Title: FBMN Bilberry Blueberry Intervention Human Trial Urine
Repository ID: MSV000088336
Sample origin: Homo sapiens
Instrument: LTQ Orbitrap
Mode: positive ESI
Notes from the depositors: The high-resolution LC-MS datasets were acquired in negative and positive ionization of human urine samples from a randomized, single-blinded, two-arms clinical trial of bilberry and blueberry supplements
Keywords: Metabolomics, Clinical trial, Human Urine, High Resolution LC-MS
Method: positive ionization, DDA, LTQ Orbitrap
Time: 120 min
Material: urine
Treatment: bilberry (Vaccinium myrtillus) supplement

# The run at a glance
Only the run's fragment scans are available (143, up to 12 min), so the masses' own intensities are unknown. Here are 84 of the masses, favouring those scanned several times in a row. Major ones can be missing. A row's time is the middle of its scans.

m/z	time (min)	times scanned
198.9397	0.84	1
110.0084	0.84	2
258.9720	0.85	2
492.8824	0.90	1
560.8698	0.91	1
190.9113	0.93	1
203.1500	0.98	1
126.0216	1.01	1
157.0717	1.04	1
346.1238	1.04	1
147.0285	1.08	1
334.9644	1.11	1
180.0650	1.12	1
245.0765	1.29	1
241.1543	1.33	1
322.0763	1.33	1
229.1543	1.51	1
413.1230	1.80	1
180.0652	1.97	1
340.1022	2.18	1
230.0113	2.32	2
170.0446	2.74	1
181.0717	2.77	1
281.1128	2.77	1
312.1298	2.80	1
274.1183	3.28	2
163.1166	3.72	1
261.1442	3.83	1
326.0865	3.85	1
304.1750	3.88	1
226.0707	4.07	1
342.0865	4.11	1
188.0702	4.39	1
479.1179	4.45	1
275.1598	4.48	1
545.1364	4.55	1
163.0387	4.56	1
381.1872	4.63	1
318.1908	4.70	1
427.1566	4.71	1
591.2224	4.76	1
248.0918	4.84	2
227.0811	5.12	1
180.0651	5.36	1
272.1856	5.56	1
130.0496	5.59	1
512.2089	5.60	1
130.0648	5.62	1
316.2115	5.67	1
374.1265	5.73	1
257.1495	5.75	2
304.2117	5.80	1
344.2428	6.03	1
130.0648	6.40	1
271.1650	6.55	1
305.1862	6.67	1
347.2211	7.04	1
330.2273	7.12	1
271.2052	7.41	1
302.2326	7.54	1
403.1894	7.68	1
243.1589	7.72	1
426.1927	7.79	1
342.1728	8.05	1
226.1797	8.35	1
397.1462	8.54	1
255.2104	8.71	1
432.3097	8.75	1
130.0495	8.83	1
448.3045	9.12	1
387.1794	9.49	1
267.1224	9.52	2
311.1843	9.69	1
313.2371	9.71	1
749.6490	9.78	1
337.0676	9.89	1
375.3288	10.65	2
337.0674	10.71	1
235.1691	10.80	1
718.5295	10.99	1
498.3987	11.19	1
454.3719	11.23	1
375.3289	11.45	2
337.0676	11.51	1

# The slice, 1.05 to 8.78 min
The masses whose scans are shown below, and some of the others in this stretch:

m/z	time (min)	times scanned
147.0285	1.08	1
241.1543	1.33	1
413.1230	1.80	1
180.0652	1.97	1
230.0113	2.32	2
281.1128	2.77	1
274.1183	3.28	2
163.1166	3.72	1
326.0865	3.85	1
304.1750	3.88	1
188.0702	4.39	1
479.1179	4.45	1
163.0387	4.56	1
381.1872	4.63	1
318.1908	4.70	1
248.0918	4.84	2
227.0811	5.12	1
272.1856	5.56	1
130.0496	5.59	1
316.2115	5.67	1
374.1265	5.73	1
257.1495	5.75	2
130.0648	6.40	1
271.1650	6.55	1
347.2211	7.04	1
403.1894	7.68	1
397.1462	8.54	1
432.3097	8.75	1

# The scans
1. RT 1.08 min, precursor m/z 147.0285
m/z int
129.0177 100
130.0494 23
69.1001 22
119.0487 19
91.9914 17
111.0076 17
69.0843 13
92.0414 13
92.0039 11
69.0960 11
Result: Ion formula C5H7O5+; adduct and structure open. Some main peaks are unassigned, so the spectrum may be mixed.

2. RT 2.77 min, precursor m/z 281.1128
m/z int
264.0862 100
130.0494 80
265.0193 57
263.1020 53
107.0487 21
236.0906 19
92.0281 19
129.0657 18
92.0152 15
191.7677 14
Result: Ion formula C13H17N2O5+; adduct and structure open. Confidence 0.98.
Peak assignments:
- 107.0487 C7H7O+ (C6H10N2O4 lost)
- 129.0657 C5H9N2O2+ (C8H8O3 lost)
- 130.0494 C5H8NO3+ (C8H9NO2 lost)
- 236.0906 C12H14NO4+ (CH3NO lost)
- 263.1020 C13H15N2O4+ (H2O lost)
- 264.0862 C13H14NO5+ (NH3 lost)

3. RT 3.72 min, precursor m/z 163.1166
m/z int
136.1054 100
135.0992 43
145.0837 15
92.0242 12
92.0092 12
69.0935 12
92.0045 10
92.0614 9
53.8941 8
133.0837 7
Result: Mass differences fit HCN to 136.1054.

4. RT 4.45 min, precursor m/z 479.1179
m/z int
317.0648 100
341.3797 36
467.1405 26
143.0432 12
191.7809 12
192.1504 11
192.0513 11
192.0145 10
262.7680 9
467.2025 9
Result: Ion formula C22H23O12+; adduct and structure open.

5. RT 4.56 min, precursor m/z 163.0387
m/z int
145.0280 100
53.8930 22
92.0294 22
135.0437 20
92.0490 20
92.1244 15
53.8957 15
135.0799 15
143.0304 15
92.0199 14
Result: Ion formula C9H7O3+; adduct and structure open. Some main peaks are unassigned, so the spectrum may be mixed.

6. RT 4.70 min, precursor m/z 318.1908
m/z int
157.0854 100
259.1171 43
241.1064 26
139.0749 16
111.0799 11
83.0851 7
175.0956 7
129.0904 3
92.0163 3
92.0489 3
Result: Ion formula C15H28NO6+; adduct and structure open. Confidence 1.00. Class: Fatty Acyls.
Peak assignments:
- 83.0851 C6H11+
- 111.0799 C7H11O+
- 139.0749 C8H11O2+ (C7H17NO4 lost)
- 157.0854 C8H13O3+ (C7H15NO3 lost)
- 175.0956 C8H15O4+ (C7H13NO2 lost)
- 241.1064 C12H17O5+
- 259.1171 C12H19O6+ (C3H9N lost)

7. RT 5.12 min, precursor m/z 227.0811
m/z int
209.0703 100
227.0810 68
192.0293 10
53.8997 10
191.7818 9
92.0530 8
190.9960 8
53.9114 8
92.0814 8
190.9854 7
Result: Ion formula probably C13H11N2O2+. Confidence 0.72.
Peak assignments:
- 209.0703 C13H9N2O+ (H2O lost)
- 227.0810 precursor

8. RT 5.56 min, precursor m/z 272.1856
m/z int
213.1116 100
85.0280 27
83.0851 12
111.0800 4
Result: Ion formula C14H26NO4+; adduct and structure open. Confidence 1.00. Class: Fatty Acyls.
Peak assignments:
- 83.0851 C6H11+ (C8H15NO4 lost)
- 85.0280 C4H5O2+ (C10H21NO2 lost)
- 111.0800 C7H11O+ (C7H15NO3 lost)
- 213.1116 C11H17O4+ (C3H9N lost)

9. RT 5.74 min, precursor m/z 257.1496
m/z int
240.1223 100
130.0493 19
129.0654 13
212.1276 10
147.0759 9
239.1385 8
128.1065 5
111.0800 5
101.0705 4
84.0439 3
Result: Likely formula C12H20N2O4 ([M+H]+, ion C12H21N2O4+). Confidence 0.94. Class: Carboxylic acids and derivatives.
Peak assignments:
- 111.0800 C7H11O+ (C5H10N2O3 lost)
- 128.1065 C7H14NO+ (C5H7NO3 lost)
- 129.0654 C5H9N2O2+ (C7H12O2 lost)
- 130.0493 C5H8NO3+ (C7H13NO lost)
- 147.0759 C5H11N2O3+ (C7H10O lost)
- 212.1276 C11H18NO3+ (CH3NO lost)
- 239.1385 C12H19N2O3+ (H2O lost)
- 240.1223 C12H18NO4+ (NH3 lost)

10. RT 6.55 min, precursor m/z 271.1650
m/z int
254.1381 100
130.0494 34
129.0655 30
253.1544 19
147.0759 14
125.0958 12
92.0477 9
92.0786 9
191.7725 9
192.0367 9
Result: Ion formula C13H23N2O4+; adduct and structure open. Confidence 0.91.
Peak assignments:
- 125.0958 C8H13O+ (C5H10N2O3 lost)
- 129.0655 C5H9N2O2+ (C8H14O2 lost)
- 130.0494 C5H8NO3+ (C8H15NO lost)
- 147.0759 C5H11N2O3+ (C8H12O lost)
- 253.1544 C13H21N2O3+ (H2O lost)
- 254.1381 C13H20NO4+ (NH3 lost)

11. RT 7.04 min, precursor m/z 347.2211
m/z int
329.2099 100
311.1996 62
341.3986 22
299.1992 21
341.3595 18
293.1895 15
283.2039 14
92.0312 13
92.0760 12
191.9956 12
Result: Likely formula C21H30O4 ([M+H]+, ion C21H31O4+). Confidence 0.72.
Peak assignments:
- 283.2039 C20H27O+ (CH2O2 + H2O lost)
- 293.1895 C21H25O+ (3 H2O lost)
- 299.1992 C20H27O2+ (CH4O2 lost)
- 311.1996 C21H27O2+ (2 H2O lost)
- 329.2099 C21H29O3+ (H2O lost)

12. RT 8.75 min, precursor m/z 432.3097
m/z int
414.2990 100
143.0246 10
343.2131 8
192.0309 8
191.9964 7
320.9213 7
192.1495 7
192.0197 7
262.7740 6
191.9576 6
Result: Ion formula C26H42NO4+; adduct and structure open. Confidence 0.92.
Peak assignments:
- 414.2990 C26H40NO3+ (H2O lost)

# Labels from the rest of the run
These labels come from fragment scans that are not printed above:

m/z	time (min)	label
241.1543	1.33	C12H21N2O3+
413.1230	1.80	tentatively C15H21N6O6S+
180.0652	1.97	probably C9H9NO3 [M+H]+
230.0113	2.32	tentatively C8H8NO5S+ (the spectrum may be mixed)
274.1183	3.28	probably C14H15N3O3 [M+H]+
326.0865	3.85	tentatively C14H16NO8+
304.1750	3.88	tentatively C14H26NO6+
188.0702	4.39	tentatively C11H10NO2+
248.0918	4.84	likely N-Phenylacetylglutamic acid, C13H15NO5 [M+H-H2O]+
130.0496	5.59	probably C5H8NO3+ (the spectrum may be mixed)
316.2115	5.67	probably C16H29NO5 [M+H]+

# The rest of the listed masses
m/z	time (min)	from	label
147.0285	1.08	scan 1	probably C5H7O5+ (the spectrum may be mixed)
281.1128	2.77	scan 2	C13H17N2O5+
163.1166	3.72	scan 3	unknown
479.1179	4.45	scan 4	probably C22H23O12+
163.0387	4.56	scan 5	probably C9H7O3+ (the spectrum may be mixed)
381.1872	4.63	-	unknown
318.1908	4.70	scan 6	C15H28NO6+
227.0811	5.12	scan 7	tentatively C13H11N2O2+
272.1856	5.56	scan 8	C14H26NO4+
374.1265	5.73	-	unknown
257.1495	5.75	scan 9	probably C12H20N2O4 [M+H]+
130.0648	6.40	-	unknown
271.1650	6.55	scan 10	C13H23N2O4+
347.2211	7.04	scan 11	probably C21H30O4 [M+H]+
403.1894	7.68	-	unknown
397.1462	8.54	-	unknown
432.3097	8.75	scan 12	C26H42NO4+